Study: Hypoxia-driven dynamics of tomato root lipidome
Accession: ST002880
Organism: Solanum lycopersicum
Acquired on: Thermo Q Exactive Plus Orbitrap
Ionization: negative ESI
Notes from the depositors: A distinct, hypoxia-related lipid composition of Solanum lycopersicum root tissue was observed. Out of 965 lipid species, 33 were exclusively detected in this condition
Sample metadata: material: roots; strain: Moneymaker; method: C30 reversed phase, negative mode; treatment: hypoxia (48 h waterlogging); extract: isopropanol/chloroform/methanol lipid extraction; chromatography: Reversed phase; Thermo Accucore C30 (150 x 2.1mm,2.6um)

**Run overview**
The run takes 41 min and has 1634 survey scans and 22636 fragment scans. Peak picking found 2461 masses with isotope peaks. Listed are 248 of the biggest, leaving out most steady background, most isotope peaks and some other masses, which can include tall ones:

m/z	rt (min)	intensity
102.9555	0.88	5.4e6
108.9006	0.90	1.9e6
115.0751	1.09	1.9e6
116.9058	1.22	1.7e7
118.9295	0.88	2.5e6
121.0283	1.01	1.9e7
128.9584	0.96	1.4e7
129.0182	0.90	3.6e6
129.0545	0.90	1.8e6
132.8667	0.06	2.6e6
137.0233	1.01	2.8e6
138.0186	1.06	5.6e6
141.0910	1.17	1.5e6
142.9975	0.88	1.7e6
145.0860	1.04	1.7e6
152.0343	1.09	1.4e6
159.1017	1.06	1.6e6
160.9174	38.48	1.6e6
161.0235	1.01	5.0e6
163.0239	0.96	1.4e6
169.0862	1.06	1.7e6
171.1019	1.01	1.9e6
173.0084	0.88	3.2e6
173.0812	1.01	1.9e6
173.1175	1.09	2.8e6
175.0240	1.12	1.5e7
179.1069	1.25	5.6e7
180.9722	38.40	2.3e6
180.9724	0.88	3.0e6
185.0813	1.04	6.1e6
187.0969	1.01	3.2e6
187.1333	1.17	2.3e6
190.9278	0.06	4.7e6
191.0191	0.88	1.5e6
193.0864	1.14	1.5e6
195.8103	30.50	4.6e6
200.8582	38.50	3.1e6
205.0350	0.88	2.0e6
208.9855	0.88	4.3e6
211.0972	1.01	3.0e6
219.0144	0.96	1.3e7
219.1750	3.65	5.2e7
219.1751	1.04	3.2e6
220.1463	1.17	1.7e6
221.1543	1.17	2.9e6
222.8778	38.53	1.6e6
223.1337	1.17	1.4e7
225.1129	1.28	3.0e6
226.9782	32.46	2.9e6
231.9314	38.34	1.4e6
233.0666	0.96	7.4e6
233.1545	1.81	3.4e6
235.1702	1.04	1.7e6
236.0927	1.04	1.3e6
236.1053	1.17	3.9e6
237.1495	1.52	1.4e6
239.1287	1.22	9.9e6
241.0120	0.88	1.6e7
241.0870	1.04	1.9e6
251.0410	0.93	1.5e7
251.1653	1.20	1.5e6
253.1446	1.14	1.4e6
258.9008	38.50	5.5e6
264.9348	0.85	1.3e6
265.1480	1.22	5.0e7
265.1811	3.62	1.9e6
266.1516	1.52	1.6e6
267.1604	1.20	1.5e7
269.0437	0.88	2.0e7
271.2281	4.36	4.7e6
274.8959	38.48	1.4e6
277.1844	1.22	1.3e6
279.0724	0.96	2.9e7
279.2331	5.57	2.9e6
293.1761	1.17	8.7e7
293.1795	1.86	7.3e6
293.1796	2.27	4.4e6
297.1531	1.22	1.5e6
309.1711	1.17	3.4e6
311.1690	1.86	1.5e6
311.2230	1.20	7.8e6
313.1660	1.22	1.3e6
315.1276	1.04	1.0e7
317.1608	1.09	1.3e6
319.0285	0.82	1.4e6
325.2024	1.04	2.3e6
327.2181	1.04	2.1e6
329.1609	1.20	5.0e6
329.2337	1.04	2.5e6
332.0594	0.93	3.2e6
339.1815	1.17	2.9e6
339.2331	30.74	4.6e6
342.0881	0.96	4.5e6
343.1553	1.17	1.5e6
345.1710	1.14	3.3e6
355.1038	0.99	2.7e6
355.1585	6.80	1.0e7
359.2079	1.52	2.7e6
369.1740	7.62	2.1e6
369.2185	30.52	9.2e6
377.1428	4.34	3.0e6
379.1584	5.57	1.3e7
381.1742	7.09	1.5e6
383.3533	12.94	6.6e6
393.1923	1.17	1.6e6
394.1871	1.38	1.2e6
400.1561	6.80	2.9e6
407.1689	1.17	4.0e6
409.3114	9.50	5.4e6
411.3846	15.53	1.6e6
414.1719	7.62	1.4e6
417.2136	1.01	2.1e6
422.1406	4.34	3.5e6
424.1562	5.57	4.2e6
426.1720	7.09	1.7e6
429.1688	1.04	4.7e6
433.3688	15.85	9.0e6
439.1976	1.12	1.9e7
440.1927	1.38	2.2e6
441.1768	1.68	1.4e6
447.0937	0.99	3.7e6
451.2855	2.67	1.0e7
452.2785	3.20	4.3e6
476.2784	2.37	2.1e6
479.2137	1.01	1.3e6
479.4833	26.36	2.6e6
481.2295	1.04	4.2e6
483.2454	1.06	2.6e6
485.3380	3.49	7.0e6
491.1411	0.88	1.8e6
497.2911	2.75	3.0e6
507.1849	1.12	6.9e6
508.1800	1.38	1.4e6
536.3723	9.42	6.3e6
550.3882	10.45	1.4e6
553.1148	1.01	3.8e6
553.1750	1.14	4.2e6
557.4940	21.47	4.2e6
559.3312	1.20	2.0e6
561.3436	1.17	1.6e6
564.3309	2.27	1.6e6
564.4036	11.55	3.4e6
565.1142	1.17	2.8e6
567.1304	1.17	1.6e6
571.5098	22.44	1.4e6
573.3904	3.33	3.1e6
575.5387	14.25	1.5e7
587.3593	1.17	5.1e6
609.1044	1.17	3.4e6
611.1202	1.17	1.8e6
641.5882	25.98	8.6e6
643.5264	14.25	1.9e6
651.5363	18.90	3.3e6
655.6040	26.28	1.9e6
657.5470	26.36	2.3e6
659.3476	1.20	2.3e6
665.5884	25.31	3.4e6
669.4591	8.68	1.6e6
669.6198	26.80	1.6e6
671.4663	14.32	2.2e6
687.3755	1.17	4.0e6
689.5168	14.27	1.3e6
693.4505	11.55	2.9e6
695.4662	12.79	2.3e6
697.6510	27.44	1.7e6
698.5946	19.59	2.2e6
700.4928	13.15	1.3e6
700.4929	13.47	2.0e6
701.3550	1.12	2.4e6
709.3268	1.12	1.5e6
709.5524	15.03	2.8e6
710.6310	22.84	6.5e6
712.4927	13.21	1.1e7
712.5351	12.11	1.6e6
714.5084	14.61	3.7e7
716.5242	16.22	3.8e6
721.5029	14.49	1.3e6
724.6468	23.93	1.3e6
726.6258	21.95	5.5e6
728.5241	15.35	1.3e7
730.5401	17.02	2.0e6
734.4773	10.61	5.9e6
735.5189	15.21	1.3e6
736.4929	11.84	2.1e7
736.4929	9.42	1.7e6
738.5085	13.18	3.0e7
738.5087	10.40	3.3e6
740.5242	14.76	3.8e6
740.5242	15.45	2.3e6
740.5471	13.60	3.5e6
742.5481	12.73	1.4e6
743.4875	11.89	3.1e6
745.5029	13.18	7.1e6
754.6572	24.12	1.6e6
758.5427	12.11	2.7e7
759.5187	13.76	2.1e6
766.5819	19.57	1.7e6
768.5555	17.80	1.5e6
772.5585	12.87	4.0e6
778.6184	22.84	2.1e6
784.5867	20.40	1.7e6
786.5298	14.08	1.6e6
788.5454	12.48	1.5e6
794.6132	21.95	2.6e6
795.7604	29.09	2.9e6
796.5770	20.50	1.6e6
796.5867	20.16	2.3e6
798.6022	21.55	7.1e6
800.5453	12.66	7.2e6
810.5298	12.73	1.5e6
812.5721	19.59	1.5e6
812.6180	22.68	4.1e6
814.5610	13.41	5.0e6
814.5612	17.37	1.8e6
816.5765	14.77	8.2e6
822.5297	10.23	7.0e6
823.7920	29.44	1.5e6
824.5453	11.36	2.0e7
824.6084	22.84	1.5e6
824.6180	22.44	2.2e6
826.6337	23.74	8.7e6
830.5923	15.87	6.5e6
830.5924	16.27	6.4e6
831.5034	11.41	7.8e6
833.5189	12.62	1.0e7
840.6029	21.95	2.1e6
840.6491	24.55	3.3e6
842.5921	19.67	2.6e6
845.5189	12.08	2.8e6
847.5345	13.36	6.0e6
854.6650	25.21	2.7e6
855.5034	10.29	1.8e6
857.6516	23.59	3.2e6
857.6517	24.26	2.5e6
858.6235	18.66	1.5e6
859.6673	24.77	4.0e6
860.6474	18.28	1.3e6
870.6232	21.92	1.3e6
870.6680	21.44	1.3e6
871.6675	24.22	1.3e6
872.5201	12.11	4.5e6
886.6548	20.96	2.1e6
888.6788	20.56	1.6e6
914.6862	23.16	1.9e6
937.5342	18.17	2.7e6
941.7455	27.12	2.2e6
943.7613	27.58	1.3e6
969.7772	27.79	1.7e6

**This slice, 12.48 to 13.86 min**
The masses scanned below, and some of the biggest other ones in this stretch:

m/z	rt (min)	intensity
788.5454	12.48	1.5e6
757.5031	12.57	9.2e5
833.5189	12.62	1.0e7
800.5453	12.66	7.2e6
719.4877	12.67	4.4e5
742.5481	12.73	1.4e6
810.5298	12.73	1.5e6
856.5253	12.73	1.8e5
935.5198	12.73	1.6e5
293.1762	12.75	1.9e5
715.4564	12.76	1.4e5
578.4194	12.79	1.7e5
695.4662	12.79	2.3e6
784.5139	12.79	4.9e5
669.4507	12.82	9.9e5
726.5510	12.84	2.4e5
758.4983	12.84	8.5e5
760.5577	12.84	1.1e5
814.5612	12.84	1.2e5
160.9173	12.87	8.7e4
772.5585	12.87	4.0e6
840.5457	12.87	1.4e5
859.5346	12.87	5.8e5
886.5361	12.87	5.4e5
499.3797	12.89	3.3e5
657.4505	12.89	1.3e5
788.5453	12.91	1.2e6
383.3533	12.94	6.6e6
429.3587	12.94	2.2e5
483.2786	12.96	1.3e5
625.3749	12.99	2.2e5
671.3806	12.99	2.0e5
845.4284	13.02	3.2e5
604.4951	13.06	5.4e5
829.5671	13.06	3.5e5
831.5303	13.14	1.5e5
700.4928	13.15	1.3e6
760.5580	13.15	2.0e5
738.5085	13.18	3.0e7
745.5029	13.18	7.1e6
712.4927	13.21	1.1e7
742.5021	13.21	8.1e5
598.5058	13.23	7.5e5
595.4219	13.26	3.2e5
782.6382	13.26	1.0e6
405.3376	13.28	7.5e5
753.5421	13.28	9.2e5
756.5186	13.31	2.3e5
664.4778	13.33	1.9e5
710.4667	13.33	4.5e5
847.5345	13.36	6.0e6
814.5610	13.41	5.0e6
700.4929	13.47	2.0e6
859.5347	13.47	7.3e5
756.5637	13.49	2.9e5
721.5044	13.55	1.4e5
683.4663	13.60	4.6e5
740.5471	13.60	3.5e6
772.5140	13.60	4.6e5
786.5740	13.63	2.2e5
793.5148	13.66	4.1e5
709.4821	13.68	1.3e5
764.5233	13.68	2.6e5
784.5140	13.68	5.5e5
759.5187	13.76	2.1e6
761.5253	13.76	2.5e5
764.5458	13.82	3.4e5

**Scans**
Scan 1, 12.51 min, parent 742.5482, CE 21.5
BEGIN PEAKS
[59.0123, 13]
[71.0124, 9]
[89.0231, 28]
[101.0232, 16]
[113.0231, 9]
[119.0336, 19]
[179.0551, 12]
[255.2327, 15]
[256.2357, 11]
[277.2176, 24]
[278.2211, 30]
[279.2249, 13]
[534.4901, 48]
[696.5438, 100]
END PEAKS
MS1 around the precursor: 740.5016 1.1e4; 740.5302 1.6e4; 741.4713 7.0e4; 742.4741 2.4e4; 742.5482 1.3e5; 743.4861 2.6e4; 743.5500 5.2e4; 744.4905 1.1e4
Composition C41H76NO10-; not identified further. Confidence 0.98. Class: Sphingolipids.
Assigned peaks:
  696.5438 C40H74NO8- (CH2O2 lost)
  534.4901 C34H64NO3-
  277.2176 C18H29O2-
  255.2327 C16H31O2-
  179.0551 C6H11O6-

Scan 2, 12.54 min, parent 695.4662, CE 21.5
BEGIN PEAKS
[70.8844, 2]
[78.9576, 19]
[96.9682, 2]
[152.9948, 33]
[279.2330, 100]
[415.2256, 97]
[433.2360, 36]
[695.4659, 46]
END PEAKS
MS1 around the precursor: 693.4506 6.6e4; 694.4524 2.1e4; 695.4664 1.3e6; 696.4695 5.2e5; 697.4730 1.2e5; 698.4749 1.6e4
Fragments are those of a phosphatidic acid. Mass fits PA 18:2_18:2, C39H69O8P, as [M-H]-. Chain lengths come from the fragments; sn-positions and double-bond positions are open.
Assigned peaks:
  695.4659 precursor
  433.2360 C21H38O7P-
  415.2256 C21H36O6P-
  279.2330 C18H31O2-

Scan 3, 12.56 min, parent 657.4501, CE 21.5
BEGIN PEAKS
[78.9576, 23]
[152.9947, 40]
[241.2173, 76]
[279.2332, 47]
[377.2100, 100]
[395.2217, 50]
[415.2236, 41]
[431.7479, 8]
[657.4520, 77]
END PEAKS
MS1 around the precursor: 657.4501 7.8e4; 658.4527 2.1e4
phosphatidic acid; PA 15:0_18:2; C36H67O8P; [M-H]-.
Assigned peaks:
  657.4520 precursor
  377.2100 C18H34O6P-
  279.2332 C18H31O2-
  241.2173 C15H29O2-

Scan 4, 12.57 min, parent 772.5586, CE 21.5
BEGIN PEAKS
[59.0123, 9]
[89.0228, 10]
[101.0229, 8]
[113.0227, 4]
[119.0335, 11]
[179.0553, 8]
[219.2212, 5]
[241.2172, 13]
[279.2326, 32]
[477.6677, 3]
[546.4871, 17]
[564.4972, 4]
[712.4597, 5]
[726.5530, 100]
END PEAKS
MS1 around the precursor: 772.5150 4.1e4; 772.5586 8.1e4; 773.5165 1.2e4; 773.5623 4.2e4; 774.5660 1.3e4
Composition C42H78NO11-; not identified further. Confidence 0.98. Class: Sphingolipids.
Assigned peaks:
  726.5530 C41H76NO9- (CH2O2 lost)
  279.2326 C18H31O2-
  241.2172 C15H29O2-
  179.0553 C6H11O6-

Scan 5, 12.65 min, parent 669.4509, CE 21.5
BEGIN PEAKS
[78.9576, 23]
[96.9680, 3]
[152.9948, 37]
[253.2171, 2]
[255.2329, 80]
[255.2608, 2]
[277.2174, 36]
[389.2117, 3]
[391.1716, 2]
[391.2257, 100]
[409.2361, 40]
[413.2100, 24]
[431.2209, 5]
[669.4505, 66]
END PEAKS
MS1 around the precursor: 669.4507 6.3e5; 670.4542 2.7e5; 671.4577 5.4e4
phosphatidic acid; PA 16:0_18:3; C37H67O8P; [M-H]-.
Assigned peaks:
  669.4505 precursor
  431.2209 C21H36O7P-
  413.2100 C21H34O6P-
  409.2361 C19H38O7P-
  391.2257 C19H36O6P-
  277.2174 C18H29O2-
  255.2329 C16H31O2-

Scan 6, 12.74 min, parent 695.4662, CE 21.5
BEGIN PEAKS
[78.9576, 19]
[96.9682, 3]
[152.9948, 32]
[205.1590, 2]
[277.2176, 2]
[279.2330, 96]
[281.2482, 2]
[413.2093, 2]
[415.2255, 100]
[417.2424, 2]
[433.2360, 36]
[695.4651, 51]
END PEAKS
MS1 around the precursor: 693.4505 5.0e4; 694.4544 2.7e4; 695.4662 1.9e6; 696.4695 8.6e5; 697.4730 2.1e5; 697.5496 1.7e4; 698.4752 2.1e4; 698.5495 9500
Level 3: PA 18:2_18:2 | C39H69O8P | [M-H]-.
Assigned peaks:
  695.4651 precursor
  433.2360 C21H38O7P-
  415.2255 C21H36O6P-
  279.2330 C18H31O2-

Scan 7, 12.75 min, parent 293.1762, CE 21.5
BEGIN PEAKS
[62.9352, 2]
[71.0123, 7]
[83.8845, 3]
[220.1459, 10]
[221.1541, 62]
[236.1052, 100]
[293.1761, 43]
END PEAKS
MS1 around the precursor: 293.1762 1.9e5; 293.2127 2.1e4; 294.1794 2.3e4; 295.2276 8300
Likely formula C17H26O4 ([M-H]-, ion C17H25O4-). Confidence 0.99.
Assigned peaks:
  293.1761 precursor
  236.1052 C13H16O4-•
  221.1541 C14H21O2- (C3H4O2 lost)
  220.1459 C14H20O2-•
Candidates for C17H26O4 [M-H]-, with the chance of each:
  CC(C)(C)C1=CC(O)(CCC(=O)O)C=C(C(C)(C)C)C1=O (37%)
  CCOC(=O)C1=CC(O)(C(C)(C)C)C(=O)C(C(C)(C)C)=C1 (4%)
  (3,5-ditert-butyl-4-hydroxyphenyl) 3-hydroxypropanoate, CC(C)(C)c1cc(OC(=O)CCO)cc(C(C)(C)C)c1O (4%)
  something else (55%)

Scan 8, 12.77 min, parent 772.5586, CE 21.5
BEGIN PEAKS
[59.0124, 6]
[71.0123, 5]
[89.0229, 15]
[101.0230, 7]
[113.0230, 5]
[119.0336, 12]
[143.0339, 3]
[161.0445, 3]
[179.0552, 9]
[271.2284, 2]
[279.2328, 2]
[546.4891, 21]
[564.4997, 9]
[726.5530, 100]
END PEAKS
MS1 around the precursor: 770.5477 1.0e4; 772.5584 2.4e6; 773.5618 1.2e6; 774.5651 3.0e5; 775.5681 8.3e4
Composition C42H78NO11-; not identified further. Confidence 0.98. Class: Sphingolipids.
Assigned peaks:
  726.5530 C41H76NO9- (CH2O2 lost)
  564.4997 C35H66NO4-
  546.4891 C35H64NO3-
  179.0552 C6H11O6-

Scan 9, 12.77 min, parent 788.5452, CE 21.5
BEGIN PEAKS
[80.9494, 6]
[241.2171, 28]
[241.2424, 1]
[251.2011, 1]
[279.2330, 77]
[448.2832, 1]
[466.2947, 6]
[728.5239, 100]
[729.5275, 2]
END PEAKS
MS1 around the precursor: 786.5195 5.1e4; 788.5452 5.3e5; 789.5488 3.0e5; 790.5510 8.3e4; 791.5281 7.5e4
[M+HCOO]- of PC 15:0_18:2, C41H78NO8P (rule-based lipid annotation).
Assigned peaks:
  728.5239 C40H75NO8P- (C2H4O2 lost)
  466.2947 C22H45NO7P-
  279.2330 C18H31O2-
  241.2171 C15H29O2-

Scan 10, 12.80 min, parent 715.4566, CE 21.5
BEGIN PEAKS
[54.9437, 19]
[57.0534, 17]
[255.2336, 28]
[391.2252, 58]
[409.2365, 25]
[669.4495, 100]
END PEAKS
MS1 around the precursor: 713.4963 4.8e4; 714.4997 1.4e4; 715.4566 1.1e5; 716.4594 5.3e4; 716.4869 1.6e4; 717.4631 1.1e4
Comes out with scan 5, and the two masses fit one molecule, C37H67O8P, as [M-H]- there and [M+HCOO]- here. The ion is then C38H68O10P-.
Assigned peaks:
  669.4495 C37H66O8P- (CH2O2 lost)
  409.2365 C19H38O7P-
  391.2252 C19H36O6P-
  255.2336 C16H31O2-

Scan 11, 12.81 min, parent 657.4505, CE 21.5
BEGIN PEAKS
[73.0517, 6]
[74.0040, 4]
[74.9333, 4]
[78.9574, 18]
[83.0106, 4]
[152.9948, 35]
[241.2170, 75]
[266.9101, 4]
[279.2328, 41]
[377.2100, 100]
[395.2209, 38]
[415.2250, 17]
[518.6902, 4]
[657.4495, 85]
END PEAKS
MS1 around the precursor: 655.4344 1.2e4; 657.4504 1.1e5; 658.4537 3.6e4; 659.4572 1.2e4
Level 3: PA 15:0_18:2 | C36H67O8P | [M-H]-.
Assigned peaks:
  657.4495 precursor
  415.2250 C21H36O6P-
  395.2209 C18H36O7P-
  377.2100 C18H34O6P-
  279.2328 C18H31O2-
  241.2170 C15H29O2-

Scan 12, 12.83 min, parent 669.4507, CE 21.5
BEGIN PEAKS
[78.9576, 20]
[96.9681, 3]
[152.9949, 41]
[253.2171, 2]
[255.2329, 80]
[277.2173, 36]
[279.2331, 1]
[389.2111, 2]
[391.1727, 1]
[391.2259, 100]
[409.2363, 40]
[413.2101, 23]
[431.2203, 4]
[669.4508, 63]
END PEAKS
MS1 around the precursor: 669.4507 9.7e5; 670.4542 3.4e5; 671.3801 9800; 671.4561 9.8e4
The fragments point to phosphatidic acid: PA 16:0_18:3, C37H67O8P, [M-H]-.
Assigned peaks:
  669.4508 precursor
  431.2203 C21H36O7P-
  413.2101 C21H34O6P-
  409.2363 C19H38O7P-
  391.2259 C19H36O6P-
  277.2173 C18H29O2-
  255.2329 C16H31O2-
  152.9949 C3H6O5P-

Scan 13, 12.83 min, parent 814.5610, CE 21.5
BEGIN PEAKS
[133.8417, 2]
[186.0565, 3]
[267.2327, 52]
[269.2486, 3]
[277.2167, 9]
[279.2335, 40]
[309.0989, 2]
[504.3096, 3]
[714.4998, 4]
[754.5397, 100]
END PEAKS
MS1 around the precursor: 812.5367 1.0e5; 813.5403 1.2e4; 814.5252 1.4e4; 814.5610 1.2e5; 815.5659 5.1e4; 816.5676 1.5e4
The fragments point to phosphatidylcholine: PC 17:1_18:2, C43H80NO8P, [M+HCOO]-.
Assigned peaks:
  754.5397 C42H77NO8P- (C2H4O2 lost)
  279.2335 C18H31O2-
  277.2167 C18H29O2-
  267.2327 C17H31O2-

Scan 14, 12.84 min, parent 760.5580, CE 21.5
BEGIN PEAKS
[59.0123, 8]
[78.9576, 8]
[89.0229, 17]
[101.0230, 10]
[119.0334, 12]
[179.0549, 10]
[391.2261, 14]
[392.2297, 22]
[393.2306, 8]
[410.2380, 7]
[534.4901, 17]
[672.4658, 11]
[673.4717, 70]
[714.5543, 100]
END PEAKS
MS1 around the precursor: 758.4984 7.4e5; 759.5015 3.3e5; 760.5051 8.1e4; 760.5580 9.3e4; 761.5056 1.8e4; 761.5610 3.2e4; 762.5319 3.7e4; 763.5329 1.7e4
Composition C41H78NO11-; not identified further. Confidence 0.97. Class: Sphingolipids.
Assigned peaks:
  714.5543 C40H76NO9- (CH2O2 lost)
  534.4901 C34H64NO3-
  392.2297 C18H34NO8-

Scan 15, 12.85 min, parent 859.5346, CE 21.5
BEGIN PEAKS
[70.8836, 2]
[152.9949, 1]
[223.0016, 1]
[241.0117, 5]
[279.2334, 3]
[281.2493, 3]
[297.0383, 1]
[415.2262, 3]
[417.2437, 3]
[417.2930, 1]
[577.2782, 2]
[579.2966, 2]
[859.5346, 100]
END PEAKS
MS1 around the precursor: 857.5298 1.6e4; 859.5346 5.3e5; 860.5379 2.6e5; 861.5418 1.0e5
Lipid: PI 18:1_18:2 (C45H81O13P, [M-H]-).
Assigned peaks:
  859.5346 precursor
  577.2782 C27H46O11P-
  417.2437 C28H33O3-
  415.2262 C21H36O6P-
  297.0383 C9H14O9P-
  281.2493 C18H33O2-
  279.2334 C18H31O2-
  241.0117 C6H10O8P-
  223.0016 C6H8O7P-
  152.9949 C3H6O5P-

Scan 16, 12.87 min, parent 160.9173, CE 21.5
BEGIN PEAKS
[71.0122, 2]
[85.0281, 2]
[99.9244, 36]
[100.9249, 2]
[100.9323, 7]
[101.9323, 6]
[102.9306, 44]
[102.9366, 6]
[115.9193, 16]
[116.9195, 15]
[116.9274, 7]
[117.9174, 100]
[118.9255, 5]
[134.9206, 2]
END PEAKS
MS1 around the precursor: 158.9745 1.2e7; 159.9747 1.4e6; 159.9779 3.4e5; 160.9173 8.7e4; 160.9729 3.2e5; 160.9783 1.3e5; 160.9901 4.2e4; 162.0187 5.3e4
Reads as inorganic or metal-containing ion. Confidence 0.80. The spectrum may be mixed.

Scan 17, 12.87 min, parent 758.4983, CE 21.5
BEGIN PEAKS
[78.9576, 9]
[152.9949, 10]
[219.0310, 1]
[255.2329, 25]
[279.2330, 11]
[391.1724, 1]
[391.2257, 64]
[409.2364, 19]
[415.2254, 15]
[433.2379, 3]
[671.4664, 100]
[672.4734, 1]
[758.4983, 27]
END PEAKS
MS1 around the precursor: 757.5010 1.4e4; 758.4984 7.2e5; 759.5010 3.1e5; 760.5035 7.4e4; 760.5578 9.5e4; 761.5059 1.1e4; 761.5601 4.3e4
Fragments are those of a phosphatidylserine. Mass fits PS 16:0_18:2, C40H74NO10P, as [M-H]-.
Assigned peaks:
  758.4983 precursor
  671.4664 C37H68O8P- (C3H5NO2 lost)
  415.2254 C21H36O6P-
  409.2364 C19H38O7P-
  391.2257 C19H36O6P-
  279.2330 C18H31O2-
  255.2329 C16H31O2-
  152.9949 C3H6O5P-

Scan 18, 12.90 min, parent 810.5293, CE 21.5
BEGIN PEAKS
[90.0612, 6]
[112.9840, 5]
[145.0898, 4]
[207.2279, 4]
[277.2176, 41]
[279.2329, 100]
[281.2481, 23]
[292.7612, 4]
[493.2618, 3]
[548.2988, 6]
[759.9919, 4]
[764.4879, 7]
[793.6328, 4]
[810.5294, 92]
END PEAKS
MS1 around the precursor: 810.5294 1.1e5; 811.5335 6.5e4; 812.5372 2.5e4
Composition C44H77NO10P-; not identified further. Confidence 0.93. Class: Glycerophospholipids.
Assigned peaks:
  810.5294 precursor
  764.4879 C42H71NO9P- (C2H6O lost)
  548.2988 C26H47NO9P-
  281.2481 C18H33O2-
  279.2329 C18H31O2-
  277.2176 C18H29O2-

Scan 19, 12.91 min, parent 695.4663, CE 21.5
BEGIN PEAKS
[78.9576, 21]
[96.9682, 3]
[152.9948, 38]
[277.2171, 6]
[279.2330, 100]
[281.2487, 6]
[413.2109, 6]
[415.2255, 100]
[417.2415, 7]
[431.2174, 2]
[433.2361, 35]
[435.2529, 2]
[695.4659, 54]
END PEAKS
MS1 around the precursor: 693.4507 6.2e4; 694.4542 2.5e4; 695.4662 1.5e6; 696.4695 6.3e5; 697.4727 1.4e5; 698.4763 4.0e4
The fragments point to phosphatidic acid: PA 18:2_18:2, C39H69O8P, [M-H]-.
Assigned peaks:
  695.4659 precursor
  433.2361 C21H38O7P-
  417.2415 C21H38O6P-
  415.2255 C21H36O6P-
  413.2109 C21H34O6P-
  281.2487 C18H33O2-
  279.2330 C18H31O2-
  277.2171 C18H29O2-

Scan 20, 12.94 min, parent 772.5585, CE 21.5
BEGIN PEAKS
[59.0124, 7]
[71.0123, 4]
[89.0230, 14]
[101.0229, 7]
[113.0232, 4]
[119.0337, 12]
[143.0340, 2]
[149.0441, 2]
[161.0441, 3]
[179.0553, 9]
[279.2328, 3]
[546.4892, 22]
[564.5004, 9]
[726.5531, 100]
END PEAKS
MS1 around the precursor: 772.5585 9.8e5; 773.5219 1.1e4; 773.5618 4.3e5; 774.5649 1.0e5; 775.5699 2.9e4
Composition C42H78NO11-; not identified further. Confidence 0.98. Class: Sphingolipids.
Assigned peaks:
  726.5531 C41H76NO9- (CH2O2 lost)
  564.5004 C35H66NO4-
  546.4892 C35H64NO3-
  179.0553 C6H11O6-

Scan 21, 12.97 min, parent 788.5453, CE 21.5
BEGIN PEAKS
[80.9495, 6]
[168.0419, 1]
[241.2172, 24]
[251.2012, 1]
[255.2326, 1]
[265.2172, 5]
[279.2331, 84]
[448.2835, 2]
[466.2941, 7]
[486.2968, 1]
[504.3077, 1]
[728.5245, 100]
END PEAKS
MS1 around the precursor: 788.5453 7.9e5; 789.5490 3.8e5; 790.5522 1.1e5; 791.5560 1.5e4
PC 15:0_18:2, C41H78NO8P, [M+HCOO]-; phosphatidylcholine by its class-specific fragments.
Assigned peaks:
  728.5245 C40H75NO8P- (C2H4O2 lost)
  466.2941 C22H45NO7P-
  279.2331 C18H31O2-
  265.2172 C17H29O2-
  241.2172 C15H29O2-

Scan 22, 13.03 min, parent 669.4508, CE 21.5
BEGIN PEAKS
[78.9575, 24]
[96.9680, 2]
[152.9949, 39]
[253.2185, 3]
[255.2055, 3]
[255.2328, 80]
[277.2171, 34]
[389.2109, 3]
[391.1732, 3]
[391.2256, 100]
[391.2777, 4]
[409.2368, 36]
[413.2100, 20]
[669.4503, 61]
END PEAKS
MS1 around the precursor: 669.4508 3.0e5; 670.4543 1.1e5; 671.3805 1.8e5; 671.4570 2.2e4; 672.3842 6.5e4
PA 16:0_18:3, C37H67O8P, [M-H]-; phosphatidic acid by its class-specific fragments.
Assigned peaks:
  669.4503 precursor
  413.2100 C21H34O6P-
  409.2368 C19H38O7P-
  391.2256 C19H36O6P-
  277.2171 C18H29O2-
  255.2328 C16H31O2-
  152.9949 C3H6O5P-

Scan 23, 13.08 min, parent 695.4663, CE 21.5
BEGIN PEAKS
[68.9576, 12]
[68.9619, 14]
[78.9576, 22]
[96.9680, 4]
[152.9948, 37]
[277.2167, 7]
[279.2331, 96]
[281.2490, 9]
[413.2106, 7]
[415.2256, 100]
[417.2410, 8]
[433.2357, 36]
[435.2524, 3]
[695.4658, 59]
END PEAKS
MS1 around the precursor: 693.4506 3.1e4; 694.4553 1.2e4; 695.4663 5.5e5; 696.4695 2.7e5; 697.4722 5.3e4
Lipid: PA 18:2_18:2 (C39H69O8P, [M-H]-).
Assigned peaks:
  695.4658 precursor
  433.2357 C21H38O7P-
  417.2410 C21H38O6P-
  415.2256 C21H36O6P-
  413.2106 C21H34O6P-
  281.2490 C18H33O2-
  279.2331 C18H31O2-
  277.2167 C18H29O2-

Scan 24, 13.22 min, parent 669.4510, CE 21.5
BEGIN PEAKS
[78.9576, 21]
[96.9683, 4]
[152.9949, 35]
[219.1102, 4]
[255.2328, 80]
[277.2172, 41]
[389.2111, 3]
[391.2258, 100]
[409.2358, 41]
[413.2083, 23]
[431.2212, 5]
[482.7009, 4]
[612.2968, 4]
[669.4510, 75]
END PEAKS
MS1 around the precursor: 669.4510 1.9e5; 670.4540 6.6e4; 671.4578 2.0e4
The fragments point to phosphatidic acid: PA 16:0_18:3, C37H67O8P, [M-H]-. Double-bond positions are not determined.
Assigned peaks:
  669.4510 precursor
  431.2212 C21H36O7P-
  409.2358 C19H38O7P-
  391.2258 C19H36O6P-
  277.2172 C18H29O2-
  255.2328 C16H31O2-
  152.9949 C3H6O5P-

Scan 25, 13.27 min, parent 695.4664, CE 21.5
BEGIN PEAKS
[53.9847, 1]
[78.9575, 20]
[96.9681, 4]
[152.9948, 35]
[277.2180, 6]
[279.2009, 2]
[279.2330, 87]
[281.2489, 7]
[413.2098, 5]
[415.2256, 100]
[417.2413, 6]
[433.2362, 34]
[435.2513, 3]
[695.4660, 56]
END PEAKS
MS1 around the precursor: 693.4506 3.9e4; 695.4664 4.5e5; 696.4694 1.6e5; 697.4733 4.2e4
Fragments are those of a phosphatidic acid. Mass fits PA 18:2_18:2, C39H69O8P, as [M-H]-.
Assigned peaks:
  695.4660 precursor
  433.2362 C21H38O7P-
  417.2413 C21H38O6P-
  415.2256 C21H36O6P-
  413.2098 C21H34O6P-
  281.2489 C18H33O2-
  279.2330 C18H31O2-
  277.2180 C18H29O2-
  152.9948 C3H6O5P-

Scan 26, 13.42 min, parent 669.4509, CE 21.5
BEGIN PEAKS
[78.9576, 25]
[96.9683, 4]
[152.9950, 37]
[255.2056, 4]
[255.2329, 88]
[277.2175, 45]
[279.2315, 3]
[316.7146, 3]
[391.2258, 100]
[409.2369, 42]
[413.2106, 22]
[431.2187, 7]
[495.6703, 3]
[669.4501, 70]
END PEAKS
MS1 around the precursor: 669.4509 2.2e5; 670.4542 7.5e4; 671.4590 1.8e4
Lipid: PA 16:0_18:3 (C37H67O8P, [M-H]-).
Assigned peaks:
  669.4501 precursor
  413.2106 C21H34O6P-
  409.2369 C19H38O7P-
  391.2258 C19H36O6P-
  277.2175 C18H29O2-
  255.2329 C16H31O2-
  152.9950 C3H6O5P-

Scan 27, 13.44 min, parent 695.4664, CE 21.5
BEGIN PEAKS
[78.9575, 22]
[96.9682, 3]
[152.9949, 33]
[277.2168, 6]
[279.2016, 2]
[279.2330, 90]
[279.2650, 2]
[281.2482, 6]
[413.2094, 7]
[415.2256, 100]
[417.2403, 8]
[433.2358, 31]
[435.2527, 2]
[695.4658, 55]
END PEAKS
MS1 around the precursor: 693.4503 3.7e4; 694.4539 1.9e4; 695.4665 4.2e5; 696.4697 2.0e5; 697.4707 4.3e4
Level 3: PA 18:2_18:2 | C39H69O8P | [M-H]-. Double-bond positions are not determined.
Assigned peaks:
  695.4658 precursor
  433.2358 C21H38O7P-
  417.2403 C21H38O6P-
  415.2256 C21H36O6P-
  413.2094 C21H34O6P-
  281.2482 C18H33O2-
  279.2330 C18H31O2-
  277.2168 C18H29O2-
  152.9949 C3H6O5P-

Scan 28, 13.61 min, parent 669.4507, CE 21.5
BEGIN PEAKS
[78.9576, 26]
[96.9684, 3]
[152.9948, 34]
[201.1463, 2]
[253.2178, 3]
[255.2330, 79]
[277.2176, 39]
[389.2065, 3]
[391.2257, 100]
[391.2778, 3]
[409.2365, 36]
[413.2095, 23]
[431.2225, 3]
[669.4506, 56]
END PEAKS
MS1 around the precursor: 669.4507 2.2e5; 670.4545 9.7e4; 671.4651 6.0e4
The fragments point to phosphatidic acid: PA 16:0_18:3, C37H67O8P, [M-H]-.
Assigned peaks:
  669.4506 precursor
  413.2095 C21H34O6P-
  409.2365 C19H38O7P-
  391.2257 C19H36O6P-
  277.2176 C18H29O2-
  255.2330 C16H31O2-

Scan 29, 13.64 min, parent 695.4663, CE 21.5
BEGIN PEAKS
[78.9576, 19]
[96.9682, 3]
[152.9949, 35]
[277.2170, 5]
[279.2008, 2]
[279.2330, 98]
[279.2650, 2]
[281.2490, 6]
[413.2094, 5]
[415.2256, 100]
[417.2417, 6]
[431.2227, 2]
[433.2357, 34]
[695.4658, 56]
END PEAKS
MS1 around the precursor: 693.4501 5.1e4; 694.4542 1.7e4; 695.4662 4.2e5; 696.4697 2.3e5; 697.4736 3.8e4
Level 3: PA 18:2_18:2 | C39H69O8P | [M-H]-.
Assigned peaks:
  695.4658 precursor
  433.2357 C21H38O7P-
  417.2417 C21H38O6P-
  415.2256 C21H36O6P-
  413.2094 C21H34O6P-
  281.2490 C18H33O2-
  279.2330 C18H31O2-
  277.2170 C18H29O2-
  152.9949 C3H6O5P-

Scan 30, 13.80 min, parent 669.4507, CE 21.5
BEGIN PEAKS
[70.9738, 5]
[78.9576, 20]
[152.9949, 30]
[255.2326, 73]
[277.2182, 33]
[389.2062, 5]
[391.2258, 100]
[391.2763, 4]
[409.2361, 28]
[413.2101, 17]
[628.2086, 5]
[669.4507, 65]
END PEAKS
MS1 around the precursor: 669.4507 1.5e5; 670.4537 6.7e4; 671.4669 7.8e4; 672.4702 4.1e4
phosphatidic acid; PA 16:0_18:3; C37H67O8P; [M-H]-.
Assigned peaks:
  669.4507 precursor
  413.2101 C21H34O6P-
  409.2361 C19H38O7P-
  391.2258 C19H36O6P-
  277.2182 C18H29O2-
  255.2326 C16H31O2-
  152.9949 C3H6O5P-

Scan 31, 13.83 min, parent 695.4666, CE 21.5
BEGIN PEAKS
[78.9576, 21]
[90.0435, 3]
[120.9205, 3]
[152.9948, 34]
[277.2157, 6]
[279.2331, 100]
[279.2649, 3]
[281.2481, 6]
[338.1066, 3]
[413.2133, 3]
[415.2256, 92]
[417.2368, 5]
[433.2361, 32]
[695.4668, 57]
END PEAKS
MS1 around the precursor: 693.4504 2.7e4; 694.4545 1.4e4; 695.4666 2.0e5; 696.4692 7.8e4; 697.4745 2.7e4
The fragments point to phosphatidic acid: PA 18:2_18:2, C39H69O8P, [M-H]-.
Assigned peaks:
  695.4668 precursor
  433.2361 C21H38O7P-
  415.2256 C21H36O6P-
  281.2481 C18H33O2-
  279.2331 C18H31O2-

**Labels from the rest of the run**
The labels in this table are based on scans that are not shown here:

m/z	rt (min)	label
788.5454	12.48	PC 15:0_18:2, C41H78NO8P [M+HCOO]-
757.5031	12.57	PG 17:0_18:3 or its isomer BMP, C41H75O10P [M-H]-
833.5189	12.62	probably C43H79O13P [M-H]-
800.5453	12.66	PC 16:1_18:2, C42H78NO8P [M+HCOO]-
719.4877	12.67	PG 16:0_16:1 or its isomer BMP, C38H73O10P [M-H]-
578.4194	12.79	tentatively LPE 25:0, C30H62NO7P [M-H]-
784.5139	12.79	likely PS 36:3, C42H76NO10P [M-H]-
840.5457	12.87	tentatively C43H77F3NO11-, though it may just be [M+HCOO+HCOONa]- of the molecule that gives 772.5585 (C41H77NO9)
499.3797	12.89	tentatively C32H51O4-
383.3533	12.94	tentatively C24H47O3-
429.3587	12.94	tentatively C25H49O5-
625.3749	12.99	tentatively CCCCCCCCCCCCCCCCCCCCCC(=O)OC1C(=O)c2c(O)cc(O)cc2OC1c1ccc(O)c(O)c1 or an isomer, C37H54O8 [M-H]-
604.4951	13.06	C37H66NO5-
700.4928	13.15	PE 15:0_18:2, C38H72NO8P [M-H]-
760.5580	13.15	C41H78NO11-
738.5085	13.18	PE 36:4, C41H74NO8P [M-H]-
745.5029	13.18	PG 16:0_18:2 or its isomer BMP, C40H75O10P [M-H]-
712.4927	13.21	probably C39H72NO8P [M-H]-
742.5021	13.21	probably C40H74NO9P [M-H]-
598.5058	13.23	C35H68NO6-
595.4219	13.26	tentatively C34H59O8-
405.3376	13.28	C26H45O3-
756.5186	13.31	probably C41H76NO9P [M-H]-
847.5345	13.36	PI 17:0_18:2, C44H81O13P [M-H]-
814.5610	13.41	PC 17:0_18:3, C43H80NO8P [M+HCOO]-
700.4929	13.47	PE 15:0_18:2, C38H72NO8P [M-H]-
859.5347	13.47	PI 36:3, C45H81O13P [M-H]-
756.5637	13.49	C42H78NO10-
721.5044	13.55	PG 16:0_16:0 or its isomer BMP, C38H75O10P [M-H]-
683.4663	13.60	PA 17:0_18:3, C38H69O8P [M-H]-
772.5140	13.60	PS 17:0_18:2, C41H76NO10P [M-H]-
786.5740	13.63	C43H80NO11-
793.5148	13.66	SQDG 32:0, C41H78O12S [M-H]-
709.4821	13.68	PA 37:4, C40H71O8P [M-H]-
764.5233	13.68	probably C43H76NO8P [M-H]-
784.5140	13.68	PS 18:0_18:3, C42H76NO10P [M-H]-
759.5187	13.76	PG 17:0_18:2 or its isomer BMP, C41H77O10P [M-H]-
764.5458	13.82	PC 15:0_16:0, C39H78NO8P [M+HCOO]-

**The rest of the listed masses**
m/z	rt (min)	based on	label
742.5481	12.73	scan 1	C41H76NO10-
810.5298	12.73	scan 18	C44H77NO10P-
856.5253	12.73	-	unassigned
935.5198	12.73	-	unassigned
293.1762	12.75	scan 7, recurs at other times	probably C17H26O4 [M-H]- (perhaps background, or a peak's tail)
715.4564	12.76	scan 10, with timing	probably [M+HCOO]- of the molecule that gives 669.4507 (PA 16:0_18:3)
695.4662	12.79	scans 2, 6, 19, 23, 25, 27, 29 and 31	PA 18:2_18:2, C39H69O8P [M-H]-
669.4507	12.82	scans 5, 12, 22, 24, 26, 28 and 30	PA 16:0_18:3, C37H67O8P [M-H]-
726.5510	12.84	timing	probably [M-H]- of the molecule that gives 772.5585 (C41H77NO9)
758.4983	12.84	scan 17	PS 16:0_18:2, C40H74NO10P [M-H]-
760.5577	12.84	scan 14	C41H78NO11-
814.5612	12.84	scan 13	PC 17:1_18:2, C43H80NO8P [M+HCOO]-
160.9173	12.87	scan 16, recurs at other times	probably an inorganic or metal-containing ion (perhaps background, or a peak's tail)
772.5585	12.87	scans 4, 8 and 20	C42H78NO11-, which with 726.5510 fits [M+HCOO]- of C41H77NO9
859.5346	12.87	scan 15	PI 18:1_18:2, C45H81O13P [M-H]-
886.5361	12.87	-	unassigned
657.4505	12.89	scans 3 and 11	PA 15:0_18:2, C36H67O8P [M-H]-
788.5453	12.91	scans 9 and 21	PC 15:0_18:2, C41H78NO8P [M+HCOO]-
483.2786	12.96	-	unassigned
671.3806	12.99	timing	probably [M+HCOO]- of the molecule that gives 625.3749 (C37H54O8)
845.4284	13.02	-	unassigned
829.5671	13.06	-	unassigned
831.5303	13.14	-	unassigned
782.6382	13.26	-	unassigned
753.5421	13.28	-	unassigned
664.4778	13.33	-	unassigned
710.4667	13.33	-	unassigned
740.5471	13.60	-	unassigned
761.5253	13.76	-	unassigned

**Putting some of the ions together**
- At 12.82 min, 2 masses probably come from one molecule, PA 16:0_18:3 (C37H67O8P): 669.4507 [M-H]- and 715.4564 [M+HCOO]-.
- At 12.87 min, 2 masses probably come from one molecule, C41H77NO9: 772.5585 [M+HCOO]- and 726.5510 [M-H]-.
- At 12.99 min, 2 masses probably come from one molecule, tentatively CCCCCCCCCCCCCCCCCCCCCC(=O)OC1C(=O)c2c(O)cc(O)cc2OC1c1ccc(O)c(O)c1 or an isomer (C37H54O8): 625.3749 [M-H]- and 671.3806 [M+HCOO]-.